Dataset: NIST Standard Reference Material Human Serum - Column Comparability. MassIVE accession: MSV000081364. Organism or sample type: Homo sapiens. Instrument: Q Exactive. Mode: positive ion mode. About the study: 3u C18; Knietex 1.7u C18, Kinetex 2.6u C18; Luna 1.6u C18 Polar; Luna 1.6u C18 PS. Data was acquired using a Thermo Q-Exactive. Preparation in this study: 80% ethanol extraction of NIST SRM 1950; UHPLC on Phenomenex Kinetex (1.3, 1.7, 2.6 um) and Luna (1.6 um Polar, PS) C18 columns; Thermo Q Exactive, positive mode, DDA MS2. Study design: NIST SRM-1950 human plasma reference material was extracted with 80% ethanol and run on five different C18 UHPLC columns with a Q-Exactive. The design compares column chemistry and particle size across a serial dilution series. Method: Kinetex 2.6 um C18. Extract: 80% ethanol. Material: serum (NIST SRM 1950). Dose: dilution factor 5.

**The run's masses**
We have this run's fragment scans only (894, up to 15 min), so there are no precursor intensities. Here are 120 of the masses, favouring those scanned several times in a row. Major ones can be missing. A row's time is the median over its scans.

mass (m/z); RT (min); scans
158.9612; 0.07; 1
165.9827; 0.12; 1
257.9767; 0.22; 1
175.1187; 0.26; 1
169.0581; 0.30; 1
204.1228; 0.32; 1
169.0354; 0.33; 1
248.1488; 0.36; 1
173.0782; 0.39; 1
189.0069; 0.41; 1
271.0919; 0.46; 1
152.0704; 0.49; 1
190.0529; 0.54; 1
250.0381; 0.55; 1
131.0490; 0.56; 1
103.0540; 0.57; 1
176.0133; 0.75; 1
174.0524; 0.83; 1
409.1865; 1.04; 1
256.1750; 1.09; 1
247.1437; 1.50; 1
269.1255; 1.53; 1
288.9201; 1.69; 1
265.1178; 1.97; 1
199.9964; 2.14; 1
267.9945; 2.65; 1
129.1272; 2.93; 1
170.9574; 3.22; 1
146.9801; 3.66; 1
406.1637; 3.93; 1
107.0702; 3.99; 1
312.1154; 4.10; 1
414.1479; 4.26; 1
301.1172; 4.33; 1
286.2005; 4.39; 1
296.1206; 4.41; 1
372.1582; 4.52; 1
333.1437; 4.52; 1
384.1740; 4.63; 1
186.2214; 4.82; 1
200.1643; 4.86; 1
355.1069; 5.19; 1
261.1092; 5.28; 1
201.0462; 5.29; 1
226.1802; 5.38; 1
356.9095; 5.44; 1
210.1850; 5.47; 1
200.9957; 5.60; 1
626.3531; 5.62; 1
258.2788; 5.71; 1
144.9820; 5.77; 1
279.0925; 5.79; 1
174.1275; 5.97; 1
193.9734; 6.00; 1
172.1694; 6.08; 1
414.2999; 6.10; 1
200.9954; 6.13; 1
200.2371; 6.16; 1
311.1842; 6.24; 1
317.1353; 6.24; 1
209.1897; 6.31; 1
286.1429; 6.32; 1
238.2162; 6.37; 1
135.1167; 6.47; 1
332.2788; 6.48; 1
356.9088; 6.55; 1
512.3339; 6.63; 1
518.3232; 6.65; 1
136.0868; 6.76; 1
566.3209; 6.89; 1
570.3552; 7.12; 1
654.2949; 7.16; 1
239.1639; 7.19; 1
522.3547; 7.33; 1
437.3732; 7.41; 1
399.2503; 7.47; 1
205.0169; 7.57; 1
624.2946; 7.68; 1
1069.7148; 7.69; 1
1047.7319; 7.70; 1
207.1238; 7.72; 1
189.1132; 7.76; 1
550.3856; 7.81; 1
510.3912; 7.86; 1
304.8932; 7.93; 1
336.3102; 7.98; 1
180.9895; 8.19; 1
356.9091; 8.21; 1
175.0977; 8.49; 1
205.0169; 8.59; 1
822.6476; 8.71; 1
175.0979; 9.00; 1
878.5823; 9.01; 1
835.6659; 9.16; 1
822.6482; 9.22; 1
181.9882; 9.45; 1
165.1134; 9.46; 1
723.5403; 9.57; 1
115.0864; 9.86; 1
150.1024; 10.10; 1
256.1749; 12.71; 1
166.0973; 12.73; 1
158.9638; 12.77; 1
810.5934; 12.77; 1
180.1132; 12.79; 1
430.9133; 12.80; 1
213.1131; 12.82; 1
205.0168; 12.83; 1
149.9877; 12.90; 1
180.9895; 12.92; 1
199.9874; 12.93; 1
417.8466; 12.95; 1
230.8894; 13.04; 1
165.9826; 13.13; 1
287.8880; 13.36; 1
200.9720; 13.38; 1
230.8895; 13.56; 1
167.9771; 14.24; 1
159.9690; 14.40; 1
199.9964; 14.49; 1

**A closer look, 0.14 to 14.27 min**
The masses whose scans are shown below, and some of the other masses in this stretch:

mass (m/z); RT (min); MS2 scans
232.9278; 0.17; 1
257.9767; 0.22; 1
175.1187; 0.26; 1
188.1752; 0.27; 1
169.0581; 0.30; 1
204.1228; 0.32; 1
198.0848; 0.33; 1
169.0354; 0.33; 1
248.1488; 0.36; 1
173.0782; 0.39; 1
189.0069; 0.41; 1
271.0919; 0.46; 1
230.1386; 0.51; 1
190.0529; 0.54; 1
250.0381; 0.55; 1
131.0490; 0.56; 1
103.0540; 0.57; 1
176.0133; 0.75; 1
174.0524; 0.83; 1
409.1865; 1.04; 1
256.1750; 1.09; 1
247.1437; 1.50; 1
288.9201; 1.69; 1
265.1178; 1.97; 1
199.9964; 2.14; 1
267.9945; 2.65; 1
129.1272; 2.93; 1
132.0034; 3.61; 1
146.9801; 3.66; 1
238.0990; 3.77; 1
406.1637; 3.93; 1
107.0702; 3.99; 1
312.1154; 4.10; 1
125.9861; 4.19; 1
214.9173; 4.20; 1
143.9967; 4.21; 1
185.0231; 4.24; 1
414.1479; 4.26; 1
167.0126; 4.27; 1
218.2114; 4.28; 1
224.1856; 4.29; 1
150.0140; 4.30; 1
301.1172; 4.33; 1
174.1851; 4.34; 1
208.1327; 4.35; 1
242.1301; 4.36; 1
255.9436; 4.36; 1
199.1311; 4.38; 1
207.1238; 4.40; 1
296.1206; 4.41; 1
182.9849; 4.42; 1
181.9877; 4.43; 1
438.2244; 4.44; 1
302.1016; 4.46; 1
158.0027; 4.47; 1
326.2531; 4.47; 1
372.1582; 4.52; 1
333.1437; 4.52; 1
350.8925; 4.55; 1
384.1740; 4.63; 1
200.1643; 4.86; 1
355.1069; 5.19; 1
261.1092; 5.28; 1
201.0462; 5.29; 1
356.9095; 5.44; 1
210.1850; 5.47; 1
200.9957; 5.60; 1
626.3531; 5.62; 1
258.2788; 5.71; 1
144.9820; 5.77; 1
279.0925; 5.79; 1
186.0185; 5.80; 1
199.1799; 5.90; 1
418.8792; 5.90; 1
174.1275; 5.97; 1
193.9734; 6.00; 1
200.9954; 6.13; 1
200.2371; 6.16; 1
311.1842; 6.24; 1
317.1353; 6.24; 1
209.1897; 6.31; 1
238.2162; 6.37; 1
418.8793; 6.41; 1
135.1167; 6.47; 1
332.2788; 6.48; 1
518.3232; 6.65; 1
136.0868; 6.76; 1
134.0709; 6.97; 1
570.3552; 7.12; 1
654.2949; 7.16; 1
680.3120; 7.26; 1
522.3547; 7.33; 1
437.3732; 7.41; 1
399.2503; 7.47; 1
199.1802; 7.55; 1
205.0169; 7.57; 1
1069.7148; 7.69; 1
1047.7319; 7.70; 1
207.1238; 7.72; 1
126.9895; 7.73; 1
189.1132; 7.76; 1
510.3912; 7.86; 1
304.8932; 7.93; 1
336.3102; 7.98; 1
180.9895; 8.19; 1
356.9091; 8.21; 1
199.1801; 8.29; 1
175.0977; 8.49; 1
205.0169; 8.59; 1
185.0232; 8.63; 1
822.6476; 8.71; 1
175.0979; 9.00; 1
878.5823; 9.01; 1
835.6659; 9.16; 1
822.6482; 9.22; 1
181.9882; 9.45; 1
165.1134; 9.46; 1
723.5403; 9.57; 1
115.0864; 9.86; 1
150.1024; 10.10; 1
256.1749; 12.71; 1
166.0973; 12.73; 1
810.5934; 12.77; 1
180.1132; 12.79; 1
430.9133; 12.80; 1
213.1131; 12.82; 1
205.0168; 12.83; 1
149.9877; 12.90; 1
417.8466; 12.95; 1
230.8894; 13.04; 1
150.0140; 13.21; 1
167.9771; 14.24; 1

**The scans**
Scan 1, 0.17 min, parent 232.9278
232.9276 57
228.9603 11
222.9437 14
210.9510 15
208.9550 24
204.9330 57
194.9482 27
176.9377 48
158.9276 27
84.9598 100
Reads as inorganic or metal-containing ion.

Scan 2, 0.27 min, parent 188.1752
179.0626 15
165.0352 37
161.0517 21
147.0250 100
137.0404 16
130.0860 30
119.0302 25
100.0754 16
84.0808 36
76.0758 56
The ion is C9H22N3O+.

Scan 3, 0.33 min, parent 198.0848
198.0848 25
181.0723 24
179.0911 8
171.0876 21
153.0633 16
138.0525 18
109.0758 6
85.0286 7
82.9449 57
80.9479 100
Tentative composition C6H13N3NaO3+. This spectrum alone may not be enough to confirm it. Much of the strong signal is not assigned to this ion.

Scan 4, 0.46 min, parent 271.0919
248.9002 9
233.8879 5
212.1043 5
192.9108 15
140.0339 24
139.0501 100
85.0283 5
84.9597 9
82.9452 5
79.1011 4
Ion C11H15N2O6+, likely [M+H]+ of C11H14N2O6; structure open.
Peak formulas, by exact mass:
140.0339 = C6H6NO3+
139.0501 = C6H7N2O2+
85.0283 = C4H5O2+
Candidates for C11H14N2O6 [M+H]+, with the chance of each:
1 Beta-ribofuranosylpyridin-4-one 3-carboxamide, NC(=O)c1cn(C2OC(CO)C(O)C2O)ccc1=O (0.09)
NC(=O)c1cccn(C2OC(CO)C(O)C2O)c1=O (0.07)
none of these (0.84)

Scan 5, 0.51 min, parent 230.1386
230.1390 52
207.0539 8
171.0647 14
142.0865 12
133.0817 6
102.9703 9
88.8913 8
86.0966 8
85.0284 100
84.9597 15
Ion C11H20NO4+, likely [M+H]+ of C11H19NO4; structure open.
Peak formulas, by exact mass:
230.1390 = precursor
171.0647 = C8H11O4+ (loss of C3H9N)
142.0865 = C7H12NO2+ (loss of C4H8O2)
86.0966 = C5H12N+
85.0284 = C4H5O2+

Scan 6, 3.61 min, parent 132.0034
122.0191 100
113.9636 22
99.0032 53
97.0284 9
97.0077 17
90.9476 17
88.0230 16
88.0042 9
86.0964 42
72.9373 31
No annotation.

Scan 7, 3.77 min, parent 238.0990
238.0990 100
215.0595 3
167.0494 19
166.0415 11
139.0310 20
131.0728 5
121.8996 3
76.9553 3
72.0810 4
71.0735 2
[M+H-H2O]+ of C13H18ClNO2; best candidate, uncertain: Radafaxine, CC1NC(C)(C)COC1(O)c1cccc(Cl)c1.
Peak formulas, by exact mass:
238.0990 = precursor
167.0494 = C9H10ClN+•
166.0415 = C9H9ClN+ (loss of C4H8O)
139.0310 = C8H8Cl+ (loss of C5H9NO)
131.0728 = C9H9N+•
72.0810 = C4H10N+
Candidates for C13H18ClNO2 [M+H-H2O]+, with the chance of each:
Radafaxine, CC1NC(C)(C)COC1(O)c1cccc(Cl)c1 (0.64)
hydroxybupropion, CC(NC(C)(C)CO)C(=O)c1cccc(Cl)c1 (0.23)
none of these (0.13)

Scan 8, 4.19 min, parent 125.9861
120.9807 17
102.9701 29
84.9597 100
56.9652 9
Reads as calcium adduct ion (CaC3H4NO2+).

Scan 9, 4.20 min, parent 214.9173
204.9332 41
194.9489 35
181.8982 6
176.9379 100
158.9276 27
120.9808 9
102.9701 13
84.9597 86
Reads as inorganic or metal-containing ion.

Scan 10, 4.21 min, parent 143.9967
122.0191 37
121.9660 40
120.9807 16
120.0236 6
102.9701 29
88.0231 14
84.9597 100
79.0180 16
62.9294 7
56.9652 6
Reads as inorganic or metal-containing ion.

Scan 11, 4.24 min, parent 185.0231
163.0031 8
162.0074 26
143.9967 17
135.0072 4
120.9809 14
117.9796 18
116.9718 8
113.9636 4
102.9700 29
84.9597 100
Reads as inorganic or metal-containing ion.

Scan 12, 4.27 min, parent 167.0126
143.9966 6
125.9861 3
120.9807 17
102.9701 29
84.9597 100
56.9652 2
Reads as inorganic or metal-containing ion.

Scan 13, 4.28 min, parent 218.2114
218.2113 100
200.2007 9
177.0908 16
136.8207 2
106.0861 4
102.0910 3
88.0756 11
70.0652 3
The ion is C12H28NO2+.
Peak formulas, by exact mass:
218.2113 = precursor
200.2007 = C12H26NO+ (loss of H2O)

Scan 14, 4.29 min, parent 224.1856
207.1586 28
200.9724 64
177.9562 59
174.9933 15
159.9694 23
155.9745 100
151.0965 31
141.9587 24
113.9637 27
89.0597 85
The ion is C10H26NO4+. Much of the strong signal is not assigned to this ion.

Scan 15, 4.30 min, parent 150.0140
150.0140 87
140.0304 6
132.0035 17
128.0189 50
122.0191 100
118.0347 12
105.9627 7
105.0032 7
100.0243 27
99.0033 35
Neutral losses: H2O to 132.0035, CO to 122.0191.

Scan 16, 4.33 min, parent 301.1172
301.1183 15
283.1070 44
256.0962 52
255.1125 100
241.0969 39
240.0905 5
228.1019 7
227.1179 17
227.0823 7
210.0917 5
Ion C16H17N2O4+, likely [M+H]+ of C16H16N2O4; structure open.
Peak formulas, by exact mass:
301.1183 = precursor
283.1070 = C16H15N2O3+ (loss of H2O)
256.0962 = C15H14NO3+ (loss of CH3NO)
255.1125 = C15H15N2O2+ (loss of CH2O2)
241.0969 = C14H13N2O2+ (loss of C2H4O2)
228.1019 = C14H14NO2+ (loss of C2H3NO2)
227.1179 = C14H15N2O+ (loss of C2H2O3)
227.0823 = C13H11N2O2+ (loss of C3H6O2)
210.0917 = C14H12NO+ (loss of C2H5NO3)
Candidates for C16H16N2O4 [M+H]+, with the chance of each:
C=CC1=C(C)C(=CC2=C(C)C(=CCC(=O)O)C(=O)N2)NC1=O (in silico) (0.05)
C=CC1=C(C)C(=O)NC1=CC1=C(C)C(=CCC(=O)O)C(=O)N1 (in silico) (0.05)
none of these (0.90)

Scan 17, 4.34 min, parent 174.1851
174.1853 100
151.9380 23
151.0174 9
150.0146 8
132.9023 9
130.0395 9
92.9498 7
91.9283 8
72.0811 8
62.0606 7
Ion C10H24NO+, likely [M+H]+ of C10H23NO; structure open.

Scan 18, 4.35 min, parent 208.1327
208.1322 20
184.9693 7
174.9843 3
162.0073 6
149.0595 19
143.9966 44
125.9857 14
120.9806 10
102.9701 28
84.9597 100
Tentative composition C12H18NO2+. Much of the strong signal is not assigned to this ion.

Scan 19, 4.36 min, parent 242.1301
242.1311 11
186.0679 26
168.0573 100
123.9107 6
[M+H]+ of C13H20ClNO; best candidate, uncertain: threo-Dihydrobupropion, CC(NC(C)(C)C)C(O)c1cccc(Cl)c1. Class: Benzene and substituted derivatives.
Peak formulas, by exact mass:
242.1311 = precursor
186.0679 = C9H13ClNO+ (loss of C4H8)
168.0573 = C9H11ClN+ (loss of C4H10O)
Candidates for C13H20ClNO [M+H]+, with the chance of each:
threo-Dihydrobupropion, CC(NC(C)(C)C)C(O)c1cccc(Cl)c1 (0.66)
2-(tert-butylamino)-1-(4-chlorophenyl)propan-1-ol, CC(NC(C)(C)C)C(O)c1ccc(Cl)cc1 (0.03)
CC(NC(C)(C)C)C(O)c1ccccc1Cl (in silico) (0.03)
none of these (0.28)

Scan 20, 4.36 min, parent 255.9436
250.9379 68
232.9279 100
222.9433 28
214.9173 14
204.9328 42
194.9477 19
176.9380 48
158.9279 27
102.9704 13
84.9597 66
Reads as inorganic or metal-containing ion.

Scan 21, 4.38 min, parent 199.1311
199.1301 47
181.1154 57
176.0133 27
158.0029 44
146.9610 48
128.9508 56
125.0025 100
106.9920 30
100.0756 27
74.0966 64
No confident match or formula.

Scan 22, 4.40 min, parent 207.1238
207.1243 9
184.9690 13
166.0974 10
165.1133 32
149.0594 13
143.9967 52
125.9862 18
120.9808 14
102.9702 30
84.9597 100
Tentative composition C10H15N4O+. This spectrum alone may not be enough to confirm it. Much of the strong signal is not assigned to this ion.

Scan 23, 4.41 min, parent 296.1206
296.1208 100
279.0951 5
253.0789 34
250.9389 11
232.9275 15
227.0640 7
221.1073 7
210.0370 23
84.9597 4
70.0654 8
Likely c1ccc2c(c1)N=C(N1CCNCC1)c1ccccc1S2 (C17H17N3S, [M+H]+). This scan alone may not settle the call.
Peak formulas, by exact mass:
296.1208 = precursor
279.0951 = C17H15N2S+ (loss of NH3)
253.0789 = C15H13N2S+ (loss of C2H5N)
227.0640 = C13H11N2S+ (loss of C4H7N)
221.1073 = C15H13N2+ (loss of C2H5NS)
210.0370 = C13H8NS+ from *C1=Nc2ccccc2Sc2ccccc21
70.0654 = C4H8N+
Candidates for C17H17N3S [M+H]+, with the chance of each:
c1ccc2c(c1)N=C(N1CCNCC1)c1ccccc1S2 (0.83)
none of these (0.17)

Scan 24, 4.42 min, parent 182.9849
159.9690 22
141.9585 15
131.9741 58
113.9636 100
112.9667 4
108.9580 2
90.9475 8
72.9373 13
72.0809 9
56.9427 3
Reads as inorganic or metal-containing ion.

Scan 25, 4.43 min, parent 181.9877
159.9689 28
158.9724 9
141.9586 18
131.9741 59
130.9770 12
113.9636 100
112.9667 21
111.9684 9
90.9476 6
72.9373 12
Reads as inorganic or metal-containing ion.

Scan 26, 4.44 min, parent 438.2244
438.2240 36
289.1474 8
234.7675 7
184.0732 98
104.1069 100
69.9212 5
Ion C19H37NO8P+, likely [M+H]+ of C19H36NO8P; structure open. This scan alone may not settle the call.
Peak formulas, by exact mass:
438.2240 = precursor
184.0732 = C5H15NO4P+
104.1069 = C5H14NO+

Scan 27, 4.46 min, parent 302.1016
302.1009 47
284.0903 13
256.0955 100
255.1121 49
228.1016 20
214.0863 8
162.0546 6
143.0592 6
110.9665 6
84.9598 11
The ion is C16H16NO5+. Another ion of the same compound would help confirm this.

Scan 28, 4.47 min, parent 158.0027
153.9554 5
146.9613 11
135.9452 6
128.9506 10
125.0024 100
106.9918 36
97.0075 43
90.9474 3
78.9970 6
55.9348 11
Reads as inorganic or metal-containing ion. This scan alone may not settle the call.

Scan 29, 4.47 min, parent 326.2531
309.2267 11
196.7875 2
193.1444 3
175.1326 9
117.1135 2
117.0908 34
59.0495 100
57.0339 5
Likely PPG (5), CC(O)COC(C)COC(C)COC(C)COC(C)CO (C15H32O6, [M+NH4]+). Class: Organooxygen compounds.
Peak formulas, by exact mass:
309.2267 = C15H33O6+ (loss of NH3)
175.1326 = C9H19O3+
117.0908 = C6H13O2+
59.0495 = C3H7O+
57.0339 = C3H5O+
Candidates for C15H32O6 [M+NH4]+, with the chance of each:
PPG (5), CC(O)COC(C)COC(C)COC(C)COC(C)CO (0.71)
OCCCOCCCOCCCOCCCOCCCO (0.09)
CC(O)COCC(C)OC(C)COCC(C)OC(C)CO (0.03)
none of these (0.17)

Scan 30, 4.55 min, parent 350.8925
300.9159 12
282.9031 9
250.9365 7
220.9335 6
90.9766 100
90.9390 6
Reads as inorganic or metal-containing ion.

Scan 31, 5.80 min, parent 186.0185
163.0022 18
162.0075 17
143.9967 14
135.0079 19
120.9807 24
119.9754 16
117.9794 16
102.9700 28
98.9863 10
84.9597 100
Reads as calcium adduct ion (CaC4H8N3O3+).

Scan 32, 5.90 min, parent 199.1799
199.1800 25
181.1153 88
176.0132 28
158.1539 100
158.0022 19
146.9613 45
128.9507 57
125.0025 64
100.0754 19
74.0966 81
Reads as inorganic or metal-containing ion. This scan alone may not settle the call.

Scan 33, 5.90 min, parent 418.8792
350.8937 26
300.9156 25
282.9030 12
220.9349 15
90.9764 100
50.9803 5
Reads as inorganic or metal-containing ion.

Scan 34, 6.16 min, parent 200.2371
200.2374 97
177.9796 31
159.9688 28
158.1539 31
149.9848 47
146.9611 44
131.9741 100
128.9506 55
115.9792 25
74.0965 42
Tentative composition C13H30N+. Much of the strong signal is not assigned to this ion.

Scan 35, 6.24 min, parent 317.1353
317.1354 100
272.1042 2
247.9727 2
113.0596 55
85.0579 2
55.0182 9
Tentative composition C16H22NaO5+.
Peak formulas, by exact mass:
317.1354 = precursor
113.0596 = C6H9O2+
55.0182 = C3H3O+

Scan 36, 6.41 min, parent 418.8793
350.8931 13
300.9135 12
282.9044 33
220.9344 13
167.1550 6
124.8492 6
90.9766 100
Reads as inorganic or metal-containing ion.

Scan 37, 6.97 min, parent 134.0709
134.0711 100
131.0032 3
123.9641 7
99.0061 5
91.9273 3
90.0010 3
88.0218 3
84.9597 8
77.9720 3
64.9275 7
The ion is C7H8N3+. This scan alone may not settle the call.

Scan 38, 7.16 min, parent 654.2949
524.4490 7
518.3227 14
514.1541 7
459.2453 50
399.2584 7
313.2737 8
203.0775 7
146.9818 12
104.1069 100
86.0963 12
Not annotated.

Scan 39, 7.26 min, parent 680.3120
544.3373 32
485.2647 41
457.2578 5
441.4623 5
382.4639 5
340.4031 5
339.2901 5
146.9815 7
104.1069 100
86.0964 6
No annotation.

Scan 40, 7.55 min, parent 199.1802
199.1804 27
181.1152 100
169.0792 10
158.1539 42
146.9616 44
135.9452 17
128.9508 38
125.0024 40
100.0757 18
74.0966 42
Tentative composition C11H23N2O+. Another ion of the same compound would help confirm this. Much of the strong signal is not assigned to this ion.

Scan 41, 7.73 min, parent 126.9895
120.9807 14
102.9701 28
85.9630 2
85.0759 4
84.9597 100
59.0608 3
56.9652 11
Reads as inorganic or metal-containing ion.

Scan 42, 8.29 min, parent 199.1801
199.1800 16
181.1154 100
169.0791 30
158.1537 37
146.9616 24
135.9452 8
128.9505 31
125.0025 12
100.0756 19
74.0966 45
Reads as inorganic or metal-containing ion. This scan alone may not settle the call.

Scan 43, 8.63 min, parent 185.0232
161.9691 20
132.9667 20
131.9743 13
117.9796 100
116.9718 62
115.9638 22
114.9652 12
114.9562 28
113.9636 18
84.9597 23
Reads as inorganic or metal-containing ion.

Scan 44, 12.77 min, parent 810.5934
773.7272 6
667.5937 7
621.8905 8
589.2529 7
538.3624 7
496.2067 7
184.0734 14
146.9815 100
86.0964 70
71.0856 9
Unassigned.

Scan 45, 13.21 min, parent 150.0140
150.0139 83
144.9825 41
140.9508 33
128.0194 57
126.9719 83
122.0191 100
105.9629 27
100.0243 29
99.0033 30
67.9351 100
Neutral losses: CO to 122.0191.

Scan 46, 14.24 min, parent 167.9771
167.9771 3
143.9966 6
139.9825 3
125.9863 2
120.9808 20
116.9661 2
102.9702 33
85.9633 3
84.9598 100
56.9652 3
Reads as inorganic or metal-containing ion.

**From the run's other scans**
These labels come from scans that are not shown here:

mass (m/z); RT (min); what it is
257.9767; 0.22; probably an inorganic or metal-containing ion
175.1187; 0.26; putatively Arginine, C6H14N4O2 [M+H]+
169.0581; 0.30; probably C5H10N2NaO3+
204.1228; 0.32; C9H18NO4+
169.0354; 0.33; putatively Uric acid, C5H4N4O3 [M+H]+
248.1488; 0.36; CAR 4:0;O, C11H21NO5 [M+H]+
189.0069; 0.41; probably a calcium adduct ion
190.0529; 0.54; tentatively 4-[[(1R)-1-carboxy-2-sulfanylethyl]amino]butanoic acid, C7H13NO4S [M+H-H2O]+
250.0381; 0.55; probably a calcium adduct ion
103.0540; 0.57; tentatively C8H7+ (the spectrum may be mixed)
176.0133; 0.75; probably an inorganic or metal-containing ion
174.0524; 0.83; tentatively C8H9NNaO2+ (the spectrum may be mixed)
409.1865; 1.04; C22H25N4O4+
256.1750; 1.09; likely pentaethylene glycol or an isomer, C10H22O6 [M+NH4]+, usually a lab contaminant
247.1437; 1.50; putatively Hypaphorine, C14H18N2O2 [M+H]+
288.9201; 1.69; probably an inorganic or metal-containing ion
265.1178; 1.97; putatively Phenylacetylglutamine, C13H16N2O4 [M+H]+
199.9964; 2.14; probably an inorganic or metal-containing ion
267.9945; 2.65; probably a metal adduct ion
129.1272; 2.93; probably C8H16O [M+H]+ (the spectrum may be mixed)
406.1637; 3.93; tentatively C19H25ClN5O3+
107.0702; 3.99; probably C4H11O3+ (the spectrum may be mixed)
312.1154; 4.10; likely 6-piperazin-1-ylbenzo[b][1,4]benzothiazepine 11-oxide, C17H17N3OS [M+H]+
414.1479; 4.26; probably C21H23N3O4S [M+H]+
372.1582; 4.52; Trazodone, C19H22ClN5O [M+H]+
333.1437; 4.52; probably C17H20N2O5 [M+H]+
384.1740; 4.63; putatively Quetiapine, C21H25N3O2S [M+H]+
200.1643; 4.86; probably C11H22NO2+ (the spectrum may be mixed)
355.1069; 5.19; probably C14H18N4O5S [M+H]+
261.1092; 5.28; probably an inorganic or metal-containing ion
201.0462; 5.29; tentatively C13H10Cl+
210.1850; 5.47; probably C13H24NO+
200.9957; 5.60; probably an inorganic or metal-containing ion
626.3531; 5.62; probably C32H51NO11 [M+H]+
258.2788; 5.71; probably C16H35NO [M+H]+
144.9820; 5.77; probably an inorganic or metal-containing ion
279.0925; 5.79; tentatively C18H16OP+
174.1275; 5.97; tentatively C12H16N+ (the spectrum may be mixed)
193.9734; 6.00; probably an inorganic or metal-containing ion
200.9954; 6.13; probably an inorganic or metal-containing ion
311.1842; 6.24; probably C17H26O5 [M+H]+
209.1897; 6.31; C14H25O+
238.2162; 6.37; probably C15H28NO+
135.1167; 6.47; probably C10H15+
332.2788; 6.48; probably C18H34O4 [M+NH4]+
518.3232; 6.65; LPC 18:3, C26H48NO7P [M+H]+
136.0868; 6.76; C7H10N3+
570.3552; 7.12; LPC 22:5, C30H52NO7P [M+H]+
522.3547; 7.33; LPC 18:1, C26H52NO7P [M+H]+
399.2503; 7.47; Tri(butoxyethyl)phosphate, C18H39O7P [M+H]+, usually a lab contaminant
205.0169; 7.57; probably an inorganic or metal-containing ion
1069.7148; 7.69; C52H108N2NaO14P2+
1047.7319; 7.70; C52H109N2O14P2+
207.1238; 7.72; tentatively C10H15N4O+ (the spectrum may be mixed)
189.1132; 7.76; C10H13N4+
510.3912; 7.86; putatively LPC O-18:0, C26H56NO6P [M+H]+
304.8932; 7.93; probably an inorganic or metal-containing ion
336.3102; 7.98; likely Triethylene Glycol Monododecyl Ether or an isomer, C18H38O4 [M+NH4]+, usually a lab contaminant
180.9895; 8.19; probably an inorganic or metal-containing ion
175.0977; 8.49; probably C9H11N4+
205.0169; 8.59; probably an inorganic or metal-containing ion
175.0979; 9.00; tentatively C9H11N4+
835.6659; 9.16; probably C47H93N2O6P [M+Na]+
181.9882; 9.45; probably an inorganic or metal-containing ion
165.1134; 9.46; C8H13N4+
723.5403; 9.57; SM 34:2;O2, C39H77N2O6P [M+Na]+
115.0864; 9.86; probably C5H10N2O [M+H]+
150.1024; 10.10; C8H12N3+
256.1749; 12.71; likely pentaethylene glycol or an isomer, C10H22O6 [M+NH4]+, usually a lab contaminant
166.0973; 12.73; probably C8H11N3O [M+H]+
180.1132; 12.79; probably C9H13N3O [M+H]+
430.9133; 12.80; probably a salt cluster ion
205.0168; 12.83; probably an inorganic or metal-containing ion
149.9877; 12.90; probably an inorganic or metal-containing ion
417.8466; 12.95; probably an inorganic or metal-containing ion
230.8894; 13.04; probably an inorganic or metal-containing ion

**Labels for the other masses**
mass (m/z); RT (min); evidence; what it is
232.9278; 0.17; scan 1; probably an inorganic or metal-containing ion
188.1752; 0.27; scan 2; probably C9H22N3O+
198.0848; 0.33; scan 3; tentatively C6H13N3NaO3+ (the spectrum may be mixed)
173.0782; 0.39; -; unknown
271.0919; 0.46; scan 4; probably C11H14N2O6 [M+H]+
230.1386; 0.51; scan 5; probably C11H19NO4 [M+H]+
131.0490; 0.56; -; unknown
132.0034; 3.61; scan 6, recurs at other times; unknown (perhaps background, or a peak's tail)
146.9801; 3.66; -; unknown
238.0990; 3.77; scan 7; tentatively Radafaxine, C13H18ClNO2 [M+H-H2O]+
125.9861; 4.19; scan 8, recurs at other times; probably a calcium adduct ion (perhaps background, or a peak's tail)
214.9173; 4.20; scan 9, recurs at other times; probably an inorganic or metal-containing ion (perhaps background, or a peak's tail)
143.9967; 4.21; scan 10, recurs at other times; probably an inorganic or metal-containing ion (perhaps background, or a peak's tail)
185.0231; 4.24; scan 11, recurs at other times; probably an inorganic or metal-containing ion (perhaps background, or a peak's tail)
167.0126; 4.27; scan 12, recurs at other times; probably an inorganic or metal-containing ion (perhaps background, or a peak's tail)
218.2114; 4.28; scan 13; C12H28NO2+
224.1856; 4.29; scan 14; probably C10H26NO4+ (the spectrum may be mixed)
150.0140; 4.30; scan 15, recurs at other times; unknown (perhaps background, or a peak's tail)
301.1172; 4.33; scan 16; probably C16H16N2O4 [M+H]+
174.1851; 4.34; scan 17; probably C10H23NO [M+H]+
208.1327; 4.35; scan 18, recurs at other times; tentatively C12H18NO2+ (the spectrum may be mixed) (perhaps background, or a peak's tail)
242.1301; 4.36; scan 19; tentatively threo-Dihydrobupropion, C13H20ClNO [M+H]+
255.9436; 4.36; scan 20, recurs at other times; probably an inorganic or metal-containing ion (perhaps background, or a peak's tail)
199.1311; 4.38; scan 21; unknown
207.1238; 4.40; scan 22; tentatively C10H15N4O+ (the spectrum may be mixed)
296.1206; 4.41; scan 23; likely c1ccc2c(c1)N=C(N1CCNCC1)c1ccccc1S2, C17H17N3S [M+H]+
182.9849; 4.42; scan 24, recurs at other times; probably an inorganic or metal-containing ion (perhaps background, or a peak's tail)
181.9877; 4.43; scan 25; probably an inorganic or metal-containing ion
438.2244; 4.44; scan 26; probably C19H36NO8P [M+H]+
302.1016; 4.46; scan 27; probably C16H16NO5+
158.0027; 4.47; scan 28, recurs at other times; probably an inorganic or metal-containing ion (perhaps background, or a peak's tail)
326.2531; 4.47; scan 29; likely PPG (5), C15H32O6 [M+NH4]+, usually a lab contaminant
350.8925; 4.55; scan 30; probably an inorganic or metal-containing ion
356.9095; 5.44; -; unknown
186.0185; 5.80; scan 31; probably a calcium adduct ion
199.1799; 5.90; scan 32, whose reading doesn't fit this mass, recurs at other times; unknown (perhaps background, or a peak's tail)
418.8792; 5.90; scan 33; probably an inorganic or metal-containing ion
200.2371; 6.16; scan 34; tentatively C13H30N+ (the spectrum may be mixed)
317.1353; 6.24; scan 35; tentatively C16H22NaO5+
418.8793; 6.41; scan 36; probably an inorganic or metal-containing ion
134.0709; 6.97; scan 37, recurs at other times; probably C7H8N3+ (perhaps background, or a peak's tail)
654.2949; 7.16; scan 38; unknown
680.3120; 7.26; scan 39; unknown
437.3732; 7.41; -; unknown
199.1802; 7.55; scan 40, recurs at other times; tentatively C11H23N2O+ (the spectrum may be mixed) (perhaps background, or a peak's tail)
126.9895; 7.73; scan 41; probably an inorganic or metal-containing ion
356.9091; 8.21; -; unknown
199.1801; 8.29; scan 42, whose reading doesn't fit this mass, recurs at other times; unknown (perhaps background, or a peak's tail)
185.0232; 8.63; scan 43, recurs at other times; probably an inorganic or metal-containing ion (perhaps background, or a peak's tail)
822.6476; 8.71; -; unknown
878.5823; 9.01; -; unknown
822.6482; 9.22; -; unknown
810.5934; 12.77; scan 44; unknown
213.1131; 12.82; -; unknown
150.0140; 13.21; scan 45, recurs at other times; unknown (perhaps background, or a peak's tail)
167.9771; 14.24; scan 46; probably an inorganic or metal-containing ion